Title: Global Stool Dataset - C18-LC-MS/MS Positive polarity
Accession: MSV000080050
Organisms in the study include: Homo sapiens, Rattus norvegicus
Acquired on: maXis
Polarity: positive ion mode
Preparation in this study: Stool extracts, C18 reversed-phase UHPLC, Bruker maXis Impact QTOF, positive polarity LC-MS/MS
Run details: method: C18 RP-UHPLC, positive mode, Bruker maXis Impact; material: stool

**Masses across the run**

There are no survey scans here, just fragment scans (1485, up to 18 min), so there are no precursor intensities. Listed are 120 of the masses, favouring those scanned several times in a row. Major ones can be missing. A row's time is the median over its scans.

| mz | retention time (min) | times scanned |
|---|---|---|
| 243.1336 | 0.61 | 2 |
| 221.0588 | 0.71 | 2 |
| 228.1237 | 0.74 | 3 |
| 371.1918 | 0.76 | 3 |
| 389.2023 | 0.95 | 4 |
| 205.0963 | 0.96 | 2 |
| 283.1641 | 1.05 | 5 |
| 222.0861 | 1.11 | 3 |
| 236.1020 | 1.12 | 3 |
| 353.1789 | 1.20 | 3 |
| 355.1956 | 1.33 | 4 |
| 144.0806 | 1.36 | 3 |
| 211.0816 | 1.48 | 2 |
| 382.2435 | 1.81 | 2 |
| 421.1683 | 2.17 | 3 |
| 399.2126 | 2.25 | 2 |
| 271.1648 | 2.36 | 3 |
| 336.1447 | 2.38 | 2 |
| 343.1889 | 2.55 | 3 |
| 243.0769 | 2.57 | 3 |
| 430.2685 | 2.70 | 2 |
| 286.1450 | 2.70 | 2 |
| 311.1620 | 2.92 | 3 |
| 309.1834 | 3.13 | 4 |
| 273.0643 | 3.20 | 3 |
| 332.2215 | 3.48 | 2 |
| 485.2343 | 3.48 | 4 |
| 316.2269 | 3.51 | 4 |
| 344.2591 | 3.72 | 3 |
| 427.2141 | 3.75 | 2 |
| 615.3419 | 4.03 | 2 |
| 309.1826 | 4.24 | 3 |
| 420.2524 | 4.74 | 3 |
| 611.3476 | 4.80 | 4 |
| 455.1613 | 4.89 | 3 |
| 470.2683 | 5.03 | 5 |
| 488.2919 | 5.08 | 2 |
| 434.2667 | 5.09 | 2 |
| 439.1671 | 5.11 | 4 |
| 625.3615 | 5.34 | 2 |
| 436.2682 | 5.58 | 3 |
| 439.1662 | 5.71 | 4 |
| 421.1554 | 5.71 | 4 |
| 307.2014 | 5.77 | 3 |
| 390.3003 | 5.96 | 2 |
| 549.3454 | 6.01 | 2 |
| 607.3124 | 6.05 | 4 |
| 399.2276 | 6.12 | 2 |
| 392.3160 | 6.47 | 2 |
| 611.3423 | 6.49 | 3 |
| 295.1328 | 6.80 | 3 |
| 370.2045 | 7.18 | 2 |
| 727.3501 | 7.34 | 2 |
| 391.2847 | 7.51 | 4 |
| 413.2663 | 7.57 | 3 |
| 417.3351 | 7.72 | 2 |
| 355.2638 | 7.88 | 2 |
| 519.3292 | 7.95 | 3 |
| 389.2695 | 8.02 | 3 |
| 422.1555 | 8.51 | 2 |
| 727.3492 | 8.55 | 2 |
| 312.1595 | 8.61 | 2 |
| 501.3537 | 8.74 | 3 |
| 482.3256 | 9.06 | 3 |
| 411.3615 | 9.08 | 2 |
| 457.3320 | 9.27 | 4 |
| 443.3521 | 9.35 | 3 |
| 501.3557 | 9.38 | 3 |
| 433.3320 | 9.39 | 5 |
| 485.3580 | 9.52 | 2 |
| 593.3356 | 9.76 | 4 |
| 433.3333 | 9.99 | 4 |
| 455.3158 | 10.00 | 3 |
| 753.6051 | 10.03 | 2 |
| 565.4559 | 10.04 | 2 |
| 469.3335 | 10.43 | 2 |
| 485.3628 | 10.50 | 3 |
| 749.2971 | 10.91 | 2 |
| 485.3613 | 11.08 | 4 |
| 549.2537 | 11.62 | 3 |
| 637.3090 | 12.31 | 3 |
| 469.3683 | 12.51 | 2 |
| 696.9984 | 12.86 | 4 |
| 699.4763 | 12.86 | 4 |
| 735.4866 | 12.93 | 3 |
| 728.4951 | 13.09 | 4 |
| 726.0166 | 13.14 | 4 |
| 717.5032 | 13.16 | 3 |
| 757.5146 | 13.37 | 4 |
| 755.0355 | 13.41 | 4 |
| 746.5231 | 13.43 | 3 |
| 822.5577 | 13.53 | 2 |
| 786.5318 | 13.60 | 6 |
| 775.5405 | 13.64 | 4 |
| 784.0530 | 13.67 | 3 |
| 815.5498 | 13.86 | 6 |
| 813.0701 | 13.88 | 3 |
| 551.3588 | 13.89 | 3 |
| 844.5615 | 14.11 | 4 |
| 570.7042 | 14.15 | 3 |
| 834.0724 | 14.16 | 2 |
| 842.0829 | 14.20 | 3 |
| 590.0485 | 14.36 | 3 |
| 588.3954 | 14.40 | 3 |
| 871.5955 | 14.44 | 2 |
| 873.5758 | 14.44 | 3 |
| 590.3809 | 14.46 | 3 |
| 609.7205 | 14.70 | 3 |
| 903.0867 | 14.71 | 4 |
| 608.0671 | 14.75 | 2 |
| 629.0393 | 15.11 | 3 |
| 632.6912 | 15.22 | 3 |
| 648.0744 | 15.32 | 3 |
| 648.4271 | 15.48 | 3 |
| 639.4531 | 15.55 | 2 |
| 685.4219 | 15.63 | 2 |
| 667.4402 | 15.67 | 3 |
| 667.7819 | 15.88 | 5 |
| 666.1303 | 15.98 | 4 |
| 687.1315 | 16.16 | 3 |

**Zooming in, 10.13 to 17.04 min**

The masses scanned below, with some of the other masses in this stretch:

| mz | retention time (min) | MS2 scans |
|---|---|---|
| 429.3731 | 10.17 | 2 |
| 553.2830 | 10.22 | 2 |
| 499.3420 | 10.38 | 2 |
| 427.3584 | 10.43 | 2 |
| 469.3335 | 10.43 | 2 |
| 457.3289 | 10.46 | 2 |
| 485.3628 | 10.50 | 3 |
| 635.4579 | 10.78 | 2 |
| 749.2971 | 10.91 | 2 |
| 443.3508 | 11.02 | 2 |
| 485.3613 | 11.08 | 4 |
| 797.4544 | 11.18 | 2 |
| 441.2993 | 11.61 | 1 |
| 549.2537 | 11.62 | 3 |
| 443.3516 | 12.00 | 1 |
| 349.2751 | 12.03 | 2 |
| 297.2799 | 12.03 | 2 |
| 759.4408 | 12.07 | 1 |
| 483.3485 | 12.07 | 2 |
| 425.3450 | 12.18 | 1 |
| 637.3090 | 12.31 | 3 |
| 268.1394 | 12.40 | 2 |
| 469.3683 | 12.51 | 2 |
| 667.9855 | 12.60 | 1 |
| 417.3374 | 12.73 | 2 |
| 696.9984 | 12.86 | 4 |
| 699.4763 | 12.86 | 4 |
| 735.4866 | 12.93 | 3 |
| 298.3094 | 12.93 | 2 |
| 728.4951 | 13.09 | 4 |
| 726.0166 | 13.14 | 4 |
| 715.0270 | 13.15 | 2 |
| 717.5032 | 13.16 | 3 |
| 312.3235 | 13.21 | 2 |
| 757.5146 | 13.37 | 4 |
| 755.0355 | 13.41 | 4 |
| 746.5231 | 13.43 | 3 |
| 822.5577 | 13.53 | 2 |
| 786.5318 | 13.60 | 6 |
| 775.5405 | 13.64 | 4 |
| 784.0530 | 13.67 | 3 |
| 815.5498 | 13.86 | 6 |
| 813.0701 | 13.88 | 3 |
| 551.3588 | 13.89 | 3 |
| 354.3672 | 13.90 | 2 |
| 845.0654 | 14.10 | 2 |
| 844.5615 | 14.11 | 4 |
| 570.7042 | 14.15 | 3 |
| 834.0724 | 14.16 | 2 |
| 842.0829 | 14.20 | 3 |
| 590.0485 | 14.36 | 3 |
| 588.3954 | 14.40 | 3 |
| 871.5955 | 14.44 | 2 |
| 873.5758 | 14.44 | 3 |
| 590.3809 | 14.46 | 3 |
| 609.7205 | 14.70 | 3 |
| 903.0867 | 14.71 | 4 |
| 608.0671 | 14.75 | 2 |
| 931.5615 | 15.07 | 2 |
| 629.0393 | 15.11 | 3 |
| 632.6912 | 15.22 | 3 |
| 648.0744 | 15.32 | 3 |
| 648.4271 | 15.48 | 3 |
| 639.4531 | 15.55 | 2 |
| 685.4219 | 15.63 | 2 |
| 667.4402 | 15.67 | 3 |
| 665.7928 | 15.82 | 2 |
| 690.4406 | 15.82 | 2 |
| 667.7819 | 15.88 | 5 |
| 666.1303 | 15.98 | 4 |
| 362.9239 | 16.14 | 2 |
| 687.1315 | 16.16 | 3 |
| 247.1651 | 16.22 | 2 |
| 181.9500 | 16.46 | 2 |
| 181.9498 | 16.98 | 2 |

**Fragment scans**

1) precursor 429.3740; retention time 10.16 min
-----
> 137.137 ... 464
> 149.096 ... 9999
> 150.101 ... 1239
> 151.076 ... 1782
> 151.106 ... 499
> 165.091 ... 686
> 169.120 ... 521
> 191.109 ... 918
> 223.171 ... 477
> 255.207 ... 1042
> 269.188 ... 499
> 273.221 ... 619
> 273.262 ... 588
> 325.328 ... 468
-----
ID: Ion formula probably C29H49O2+.
Annotated peaks:
  149.096 = C10H13O+
  151.076 = C9H11O2+
  165.091 = C10H13O2+
  273.221 = C19H29O+

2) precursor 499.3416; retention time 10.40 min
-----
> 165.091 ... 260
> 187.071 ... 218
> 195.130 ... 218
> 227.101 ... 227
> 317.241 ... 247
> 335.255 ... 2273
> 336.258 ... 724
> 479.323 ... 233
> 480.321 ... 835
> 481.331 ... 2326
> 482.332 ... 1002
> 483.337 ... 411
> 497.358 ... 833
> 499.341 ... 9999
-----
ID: Likely formula C29H48O5 ([M+Na]+, ion C29H48NaO5+).
Possible structures for C29H48O5 [M+Na]+ (probability):
  CC1=C(C)C(=O)C(CCC(C)(O)CCCC(C)CCCC(C)CCCC(C)C(=O)O)=C(C)C1=O, p=0.20
  Cc1c(C)c2c(c(C)c1O)CCC(C)(CCCC(C)CCCC(C)(O)CCCC(C)C(=O)O)O2 (in silico), p=0.14
  none of these, p=0.66
Annotated peaks:
  165.091 = C10H13O2+
  481.331 = C29H46NaO4+ (H2O lost)
  499.341 = C29H48NaO5+ (precursor)

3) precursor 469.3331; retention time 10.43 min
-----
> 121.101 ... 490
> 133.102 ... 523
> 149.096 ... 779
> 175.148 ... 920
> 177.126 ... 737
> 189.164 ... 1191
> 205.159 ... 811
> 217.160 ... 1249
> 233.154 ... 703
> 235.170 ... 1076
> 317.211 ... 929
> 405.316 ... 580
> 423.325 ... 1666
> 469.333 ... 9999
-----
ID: Ion formula C30H45O4+; adduct and structure open.
Annotated peaks:
  121.101 = C9H13+
  133.102 = C10H13+
  149.096 = C10H13O+
  175.148 = C13H19+
  177.126 = C12H17O+
  189.164 = C14H21+
  205.159 = C14H21O+
  217.160 = C15H21O+
  233.154 = C15H21O2+
  235.170 = C15H23O2+
  317.211 = C20H29O3+
  405.316 = C29H41O+ (CH2O2 + H2O lost)
  423.325 = C29H43O2+ (CH2O2 lost)
  469.333 = C30H45O4+ (precursor)

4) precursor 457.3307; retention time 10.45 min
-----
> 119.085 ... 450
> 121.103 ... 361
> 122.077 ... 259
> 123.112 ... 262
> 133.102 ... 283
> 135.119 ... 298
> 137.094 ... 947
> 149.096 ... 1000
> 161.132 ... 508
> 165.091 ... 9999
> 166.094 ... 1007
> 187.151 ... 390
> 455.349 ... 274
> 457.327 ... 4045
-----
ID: Ion formula probably C29H45O4+.
Annotated peaks:
  119.085 = C9H11+
  149.096 = C10H13O+
  161.132 = C12H17+
  165.091 = C10H13O2+
  457.327 = C29H45O4+ (precursor)

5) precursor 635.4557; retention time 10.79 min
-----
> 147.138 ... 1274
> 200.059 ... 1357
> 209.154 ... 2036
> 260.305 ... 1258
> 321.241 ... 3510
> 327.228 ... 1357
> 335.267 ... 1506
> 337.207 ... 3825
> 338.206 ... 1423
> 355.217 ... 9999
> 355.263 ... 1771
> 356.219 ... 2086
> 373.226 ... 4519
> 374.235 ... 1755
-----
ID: Small ions: 147.138 C8H19O2+.

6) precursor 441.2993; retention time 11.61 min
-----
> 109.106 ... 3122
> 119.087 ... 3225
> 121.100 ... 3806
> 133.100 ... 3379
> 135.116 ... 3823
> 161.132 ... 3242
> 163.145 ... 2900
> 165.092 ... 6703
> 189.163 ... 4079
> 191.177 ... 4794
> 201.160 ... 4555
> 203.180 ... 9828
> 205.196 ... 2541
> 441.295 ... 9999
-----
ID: Ion formula probably C26H42NaO4+. This ion alone may not settle the call.
Annotated peaks:
  121.100 = C9H13+
  133.100 = C10H13+
  135.116 = C10H15+
  161.132 = C12H17+
  165.092 = C10H13O2+
  203.180 = C15H23+
  205.196 = C15H25+
  441.295 = C26H42NaO4+ (precursor)

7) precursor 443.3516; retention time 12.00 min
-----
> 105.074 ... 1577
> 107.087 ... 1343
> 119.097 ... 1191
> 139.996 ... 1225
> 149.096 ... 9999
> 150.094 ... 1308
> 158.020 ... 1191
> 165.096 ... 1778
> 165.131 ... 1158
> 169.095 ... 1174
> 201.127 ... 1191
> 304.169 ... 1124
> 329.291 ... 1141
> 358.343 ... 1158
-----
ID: Ion formula probably C29H47O3+. Much of the strong signal is not assigned to this ion.

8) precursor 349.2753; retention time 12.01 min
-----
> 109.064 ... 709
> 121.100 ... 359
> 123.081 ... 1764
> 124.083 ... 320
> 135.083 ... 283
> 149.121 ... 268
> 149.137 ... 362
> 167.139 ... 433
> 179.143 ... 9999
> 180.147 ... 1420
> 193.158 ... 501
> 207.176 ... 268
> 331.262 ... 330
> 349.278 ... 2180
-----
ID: [M+H]+ of C22H36O3; a weak lead is 12,15-Epoxy-13,14-dimethyleicosa-10,12,14-trienoic acid, CCCCCc1oc(C=CCCCCCCCCC(=O)O)c(C)c1C or something close to it.
Possible structures for C22H36O3 [M+H]+ (probability):
  12,15-Epoxy-13,14-dimethyleicosa-10,12,14-trienoic acid, CCCCCc1oc(C=CCCCCCCCCC(=O)O)c(C)c1C, p=0.30
  10-(4-octylfuran-3-yl)dec-8-enoic acid, CCCCCCCCc1cocc1CC=CCCCCCCC(=O)O, p=0.04
  none of these, p=0.66
Annotated peaks:
  109.064 = C7H9O+
  123.081 = C8H11O+
  179.143 = C12H19O+
  193.158 = C13H21O+

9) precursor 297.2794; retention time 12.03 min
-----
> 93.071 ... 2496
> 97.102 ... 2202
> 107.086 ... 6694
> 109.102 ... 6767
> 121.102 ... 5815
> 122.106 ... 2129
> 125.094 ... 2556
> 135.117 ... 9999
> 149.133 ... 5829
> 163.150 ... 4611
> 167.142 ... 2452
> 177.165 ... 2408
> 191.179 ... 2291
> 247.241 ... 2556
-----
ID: Ion formula C19H37O2+; adduct and structure open.
Annotated peaks:
  93.071 = C7H9+
  97.102 = C7H13+
  107.086 = C8H11+
  109.102 = C8H13+
  121.102 = C9H13+
  135.117 = C10H15+
  149.133 = C11H17+
  167.142 = C11H19O+
  247.241 = C18H31+

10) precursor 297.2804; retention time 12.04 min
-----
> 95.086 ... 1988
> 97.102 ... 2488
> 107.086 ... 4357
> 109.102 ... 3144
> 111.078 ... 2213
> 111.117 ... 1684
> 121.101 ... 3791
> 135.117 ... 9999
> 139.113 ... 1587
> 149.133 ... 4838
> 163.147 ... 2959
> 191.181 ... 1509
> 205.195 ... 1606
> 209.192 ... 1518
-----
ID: Tentatively the lipid FA 18:1 methyl ester (C19H36O2, [M+H]+).
Annotated peaks:
  95.086 = C7H11+
  97.102 = C7H13+
  107.086 = C8H11+
  109.102 = C8H13+
  111.117 = C8H15+
  121.101 = C9H13+
  135.117 = C10H15+
  139.113 = C9H15O+
  149.133 = C11H17+
  163.147 = C12H19+

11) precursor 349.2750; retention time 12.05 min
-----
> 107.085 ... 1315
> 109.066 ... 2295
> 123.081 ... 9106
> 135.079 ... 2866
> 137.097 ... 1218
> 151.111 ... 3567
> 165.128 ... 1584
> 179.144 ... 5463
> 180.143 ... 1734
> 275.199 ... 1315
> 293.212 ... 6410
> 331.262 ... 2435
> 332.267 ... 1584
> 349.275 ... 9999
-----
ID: Ion formula C22H37O3+; adduct and structure open.
Annotated peaks:
  107.085 = C8H11+
  109.066 = C7H9O+
  123.081 = C8H11O+
  135.079 = C9H11O+
  137.097 = C9H13O+
  151.111 = C10H15O+
  165.128 = C11H17O+
  179.144 = C12H19O+
  275.199 = C18H27O2+ (C4H10O lost)
  293.212 = C18H29O3+ (C4H8 lost)
  331.262 = C22H35O2+ (H2O lost)
  349.275 = C22H37O3+ (precursor)

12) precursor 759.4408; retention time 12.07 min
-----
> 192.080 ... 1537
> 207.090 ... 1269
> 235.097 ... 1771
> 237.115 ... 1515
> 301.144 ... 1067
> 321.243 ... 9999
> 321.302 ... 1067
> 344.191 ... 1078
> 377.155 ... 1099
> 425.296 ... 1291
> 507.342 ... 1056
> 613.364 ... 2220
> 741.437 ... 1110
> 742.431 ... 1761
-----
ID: Not annotated.

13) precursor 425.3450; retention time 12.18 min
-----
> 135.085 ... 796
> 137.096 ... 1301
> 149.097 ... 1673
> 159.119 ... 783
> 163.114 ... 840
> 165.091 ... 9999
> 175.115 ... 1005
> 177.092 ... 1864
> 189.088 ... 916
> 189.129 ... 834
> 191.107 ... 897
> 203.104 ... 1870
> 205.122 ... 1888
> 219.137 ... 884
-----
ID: Ranked ion formulas (unconfirmed): C26H49O2S+, score 0.71. Under C26H49O2S+: assigned product ions: 189.129 C10H21OS+, 175.115 C9H19OS+, 165.091 C10H13O2+, 163.114 C8H19OS+, 159.119 C9H19S+, 149.097 C10H13O+, 137.096 C9H13O+, 135.085 C6H15OS+.

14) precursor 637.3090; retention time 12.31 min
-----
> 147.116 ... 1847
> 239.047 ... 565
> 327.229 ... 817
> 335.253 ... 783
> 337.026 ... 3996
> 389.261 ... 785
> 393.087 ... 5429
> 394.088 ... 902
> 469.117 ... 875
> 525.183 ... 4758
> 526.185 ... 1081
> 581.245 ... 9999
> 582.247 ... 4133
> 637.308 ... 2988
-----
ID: Ion formula probably C33H51O8P2+.
Possible structures for C33H50O8P2 [M+H]+ (probability):
  CC(C)(C)c1ccc(OP2(=O)OCC3(CO2)COP(=O)(Oc2ccc(C(C)(C)C)cc2C(C)(C)C)OC3)c(C(C)(C)C)c1, p=0.47
  none of these, p=0.53
Annotated peaks:
  147.116 = C11H15+
  239.047 = C11H12O4P+
  393.087 = C15H23O8P2+
  469.117 = C21H27O8P2+
  525.183 = C25H35O8P2+
  581.245 = C29H43O8P2+ (C4H8 lost)
  637.308 = C33H51O8P2+ (precursor)

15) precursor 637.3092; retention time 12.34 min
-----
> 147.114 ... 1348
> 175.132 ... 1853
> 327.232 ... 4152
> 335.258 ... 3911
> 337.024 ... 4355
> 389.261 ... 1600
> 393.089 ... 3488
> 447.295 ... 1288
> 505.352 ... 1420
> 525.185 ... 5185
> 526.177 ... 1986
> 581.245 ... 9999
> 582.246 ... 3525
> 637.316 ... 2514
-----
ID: Losses from the precursor: C4H8 to 581.245.

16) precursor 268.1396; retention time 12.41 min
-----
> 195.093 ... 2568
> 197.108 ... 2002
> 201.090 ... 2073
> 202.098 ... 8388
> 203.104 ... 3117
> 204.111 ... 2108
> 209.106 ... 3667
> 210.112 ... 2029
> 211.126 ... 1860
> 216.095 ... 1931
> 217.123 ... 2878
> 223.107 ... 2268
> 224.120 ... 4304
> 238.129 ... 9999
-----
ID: Losses from the precursor: CH2O to 238.129.

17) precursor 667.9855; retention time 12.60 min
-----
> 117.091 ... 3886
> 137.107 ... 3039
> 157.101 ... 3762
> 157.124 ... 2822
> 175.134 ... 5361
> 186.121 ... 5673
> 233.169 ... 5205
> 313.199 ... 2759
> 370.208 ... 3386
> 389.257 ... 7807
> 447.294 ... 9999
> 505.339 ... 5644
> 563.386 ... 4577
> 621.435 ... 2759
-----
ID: Small ions: 157.124 C9H17O2+, 157.101 C12H13+, 137.107 C8H13N2+.

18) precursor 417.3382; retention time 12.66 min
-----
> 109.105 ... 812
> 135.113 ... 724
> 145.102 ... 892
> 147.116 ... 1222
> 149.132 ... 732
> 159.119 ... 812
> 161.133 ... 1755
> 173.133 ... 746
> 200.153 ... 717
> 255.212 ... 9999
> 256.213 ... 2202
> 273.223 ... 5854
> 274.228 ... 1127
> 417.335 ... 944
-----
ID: [M+H]+ of C27H44O3; probably Tigogenin, CC1CCC2(OC1)OC1CC3C4CCC5CC(O)CCC5(C)C4CCC3(C)C1C2C or a near isomer.
Possible structures for C27H44O3 [M+H]+ (probability):
  Tigogenin, CC1CCC2(OC1)OC1CC3C4CCC5CC(O)CCC5(C)C4CCC3(C)C1C2C, p=0.34
  CC1CCC2(OC1)OC1CC3C4CCC5CCC(O)CC5(C)C4CCC3(C)C1C2C, p=0.09
  CC1=C(CCC(C)CO)OC2CC3C4CCC5CC(O)CCC5(C)C4CCC3(C)C12, p=0.03
  none of these, p=0.54
Annotated peaks:
  145.102 = C11H13+
  147.116 = C11H15+
  149.132 = C11H17+
  161.133 = C12H17+
  173.133 = C13H17+
  255.212 = C19H27+
  273.223 = C19H29O+
  417.335 = C27H45O3+ (precursor)

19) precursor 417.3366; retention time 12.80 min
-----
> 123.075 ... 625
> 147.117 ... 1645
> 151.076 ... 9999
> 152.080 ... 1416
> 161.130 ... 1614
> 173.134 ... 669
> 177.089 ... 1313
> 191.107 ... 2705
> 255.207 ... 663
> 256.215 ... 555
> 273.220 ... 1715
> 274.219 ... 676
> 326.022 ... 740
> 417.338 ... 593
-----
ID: Ion formula C27H45O3+; adduct and structure open. This scan alone may not settle the call.
Possible structures for C27H44O3 [M+H]+ (probability):
  Tigogenin, CC1CCC2(OC1)OC1CC3C4CCC5CC(O)CCC5(C)C4CCC3(C)C1C2C, p=0.21
  CC1=C(CCC(C)CO)OC2CC3C4CCC5CC(O)CCC5(C)C4CCC3(C)C12, p=0.15
  CC1CCC2(OC1)OC1CC3C4CCC5CCC(O)CC5(C)C4CCC3(C)C1C2C, p=0.06
  CC1CCC2(OC1)OC1CC3C4CCC5CCCCC5(C)C4CC(O)C3(C)C1C2C, p=0.05
  CC1COC2(CC3C(CC4C5CCC6CC(O)CCC6(C)C5CCC34C)O2)C(C)C1, p=0.03
  none of these, p=0.50
Annotated peaks:
  147.117 = C11H15+
  151.076 = C9H11O2+
  191.107 = C12H15O2+
  273.220 = C19H29O+
  417.338 = C27H45O3+ (precursor)

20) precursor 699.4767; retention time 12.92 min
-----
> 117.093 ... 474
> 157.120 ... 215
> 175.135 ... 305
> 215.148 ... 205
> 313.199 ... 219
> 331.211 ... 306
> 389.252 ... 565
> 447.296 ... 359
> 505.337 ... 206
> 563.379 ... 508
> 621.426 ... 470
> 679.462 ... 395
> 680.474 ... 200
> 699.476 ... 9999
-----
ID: Losses from the precursor: C6H6 to 621.426.

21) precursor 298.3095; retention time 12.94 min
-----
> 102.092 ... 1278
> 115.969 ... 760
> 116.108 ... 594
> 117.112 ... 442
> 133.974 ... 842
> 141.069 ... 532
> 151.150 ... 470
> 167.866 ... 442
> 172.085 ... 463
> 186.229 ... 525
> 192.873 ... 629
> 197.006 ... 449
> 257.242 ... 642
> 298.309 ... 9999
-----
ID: Ion formula probably C19H40NO+. This scan alone may not settle the call.

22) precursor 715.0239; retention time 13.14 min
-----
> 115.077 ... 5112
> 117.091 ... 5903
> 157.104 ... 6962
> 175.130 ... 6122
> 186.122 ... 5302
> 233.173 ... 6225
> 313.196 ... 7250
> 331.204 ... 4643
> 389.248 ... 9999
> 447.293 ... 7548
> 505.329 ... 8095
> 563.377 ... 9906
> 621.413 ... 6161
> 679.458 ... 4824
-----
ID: Small ions: 115.077 C6H11O2+.

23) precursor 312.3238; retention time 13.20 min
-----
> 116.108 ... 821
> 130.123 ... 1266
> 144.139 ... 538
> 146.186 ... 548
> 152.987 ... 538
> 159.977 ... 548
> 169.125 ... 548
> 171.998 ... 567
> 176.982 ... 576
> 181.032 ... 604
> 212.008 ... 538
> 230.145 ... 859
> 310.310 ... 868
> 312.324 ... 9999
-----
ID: Ion formula probably C20H42NO+. This scan alone may not settle the call.

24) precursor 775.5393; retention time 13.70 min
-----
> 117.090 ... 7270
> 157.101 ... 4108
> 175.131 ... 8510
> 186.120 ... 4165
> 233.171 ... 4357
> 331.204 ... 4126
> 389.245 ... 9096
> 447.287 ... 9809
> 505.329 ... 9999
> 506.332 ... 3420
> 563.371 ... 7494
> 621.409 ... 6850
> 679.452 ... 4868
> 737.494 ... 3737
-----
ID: Small ions: 157.101 C12H13+.

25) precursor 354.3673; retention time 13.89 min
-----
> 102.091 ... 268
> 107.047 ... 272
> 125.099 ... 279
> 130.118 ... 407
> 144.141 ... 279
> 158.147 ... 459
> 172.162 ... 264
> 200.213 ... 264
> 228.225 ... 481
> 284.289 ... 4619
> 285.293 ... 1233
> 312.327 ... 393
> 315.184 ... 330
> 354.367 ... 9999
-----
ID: No annotation.

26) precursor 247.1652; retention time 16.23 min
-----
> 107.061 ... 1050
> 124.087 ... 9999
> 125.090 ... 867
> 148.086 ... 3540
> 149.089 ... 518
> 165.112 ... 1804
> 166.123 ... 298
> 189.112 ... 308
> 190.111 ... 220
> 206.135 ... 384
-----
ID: Ion formula probably C12H19N6+.
Annotated peaks:
  107.061 = C6H7N2+
  124.087 = C6H10N3+
  148.086 = C8H10N3+ (C4H9N3 lost)
  165.112 = C8H13N4+ (C4H6N2 lost)

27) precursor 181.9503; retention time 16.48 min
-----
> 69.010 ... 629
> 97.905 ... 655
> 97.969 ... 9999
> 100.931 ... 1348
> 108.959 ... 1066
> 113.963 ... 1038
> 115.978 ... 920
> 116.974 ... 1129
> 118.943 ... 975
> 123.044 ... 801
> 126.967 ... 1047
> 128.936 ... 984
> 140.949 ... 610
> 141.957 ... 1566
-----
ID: Likely inorganic or metal-containing ion.

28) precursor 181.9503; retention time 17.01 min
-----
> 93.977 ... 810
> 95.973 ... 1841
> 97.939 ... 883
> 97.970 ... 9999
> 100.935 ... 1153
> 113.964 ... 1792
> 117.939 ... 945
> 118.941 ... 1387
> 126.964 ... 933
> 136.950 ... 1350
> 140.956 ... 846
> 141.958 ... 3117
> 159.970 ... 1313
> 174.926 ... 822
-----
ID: Likely inorganic or metal-containing ion. This scan alone may not settle the call.

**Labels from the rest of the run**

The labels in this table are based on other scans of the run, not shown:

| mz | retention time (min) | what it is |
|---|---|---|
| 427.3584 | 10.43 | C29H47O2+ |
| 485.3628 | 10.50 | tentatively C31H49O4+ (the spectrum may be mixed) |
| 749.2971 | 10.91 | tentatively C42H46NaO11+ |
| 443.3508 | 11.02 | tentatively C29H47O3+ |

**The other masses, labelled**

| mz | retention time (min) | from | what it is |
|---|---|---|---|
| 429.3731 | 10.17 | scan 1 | tentatively C29H49O2+ |
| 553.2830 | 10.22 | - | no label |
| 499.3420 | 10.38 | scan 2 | probably C29H48O5 [M+Na]+ |
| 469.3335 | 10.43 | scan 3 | C30H45O4+ |
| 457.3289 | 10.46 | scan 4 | tentatively C29H45O4+ |
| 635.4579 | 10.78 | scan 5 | no label |
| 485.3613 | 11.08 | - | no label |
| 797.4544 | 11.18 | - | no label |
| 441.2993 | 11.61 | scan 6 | tentatively C26H42NaO4+ |
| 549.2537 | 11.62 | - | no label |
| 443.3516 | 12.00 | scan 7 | tentatively C29H47O3+ (the spectrum may be mixed) |
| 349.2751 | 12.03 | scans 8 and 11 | tentatively 12,15-Epoxy-13,14-dimethyleicosa-10,12,14-trienoic acid or an isomer, C22H36O3 [M+H]+ |
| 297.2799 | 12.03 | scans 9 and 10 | tentatively FA 18:1 methyl ester, C19H36O2 [M+H]+ |
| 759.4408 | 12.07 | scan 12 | no label |
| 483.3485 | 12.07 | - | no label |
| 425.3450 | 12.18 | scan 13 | no label |
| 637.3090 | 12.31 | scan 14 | tentatively C33H51O8P2+ |
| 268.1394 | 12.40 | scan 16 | no label |
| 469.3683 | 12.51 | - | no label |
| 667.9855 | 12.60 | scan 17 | no label |
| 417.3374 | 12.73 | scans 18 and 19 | likely Tigogenin or an isomer, C27H44O3 [M+H]+ |
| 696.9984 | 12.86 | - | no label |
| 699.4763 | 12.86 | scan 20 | no label |
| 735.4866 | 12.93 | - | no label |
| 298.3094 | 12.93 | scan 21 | tentatively C19H40NO+ |
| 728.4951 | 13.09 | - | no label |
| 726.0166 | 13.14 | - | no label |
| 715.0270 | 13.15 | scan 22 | no label |
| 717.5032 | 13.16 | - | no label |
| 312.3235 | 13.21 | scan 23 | tentatively C20H42NO+ |
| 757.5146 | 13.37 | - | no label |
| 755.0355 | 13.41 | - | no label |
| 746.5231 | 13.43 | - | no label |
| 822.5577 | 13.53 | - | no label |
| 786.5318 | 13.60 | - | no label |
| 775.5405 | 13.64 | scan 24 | no label |
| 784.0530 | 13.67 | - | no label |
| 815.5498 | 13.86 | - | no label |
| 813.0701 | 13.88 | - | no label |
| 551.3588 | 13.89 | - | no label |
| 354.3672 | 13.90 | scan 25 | no label |
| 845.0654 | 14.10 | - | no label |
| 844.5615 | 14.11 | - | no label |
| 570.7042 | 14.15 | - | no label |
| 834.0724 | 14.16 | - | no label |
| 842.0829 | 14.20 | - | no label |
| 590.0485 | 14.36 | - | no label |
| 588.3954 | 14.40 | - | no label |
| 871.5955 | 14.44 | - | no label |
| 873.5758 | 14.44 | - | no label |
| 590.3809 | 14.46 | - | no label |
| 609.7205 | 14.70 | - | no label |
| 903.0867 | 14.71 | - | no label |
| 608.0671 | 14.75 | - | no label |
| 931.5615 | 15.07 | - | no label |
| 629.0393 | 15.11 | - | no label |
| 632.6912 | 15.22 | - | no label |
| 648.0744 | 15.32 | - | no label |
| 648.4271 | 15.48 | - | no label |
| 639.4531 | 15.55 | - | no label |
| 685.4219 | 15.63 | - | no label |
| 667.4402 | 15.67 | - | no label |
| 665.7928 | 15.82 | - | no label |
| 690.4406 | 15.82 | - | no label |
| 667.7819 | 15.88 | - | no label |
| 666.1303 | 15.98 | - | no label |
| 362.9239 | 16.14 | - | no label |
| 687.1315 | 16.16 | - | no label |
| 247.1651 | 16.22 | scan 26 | tentatively C12H19N6+ |
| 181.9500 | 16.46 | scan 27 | probably an inorganic or metal-containing ion |
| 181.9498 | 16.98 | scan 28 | probably an inorganic or metal-containing ion |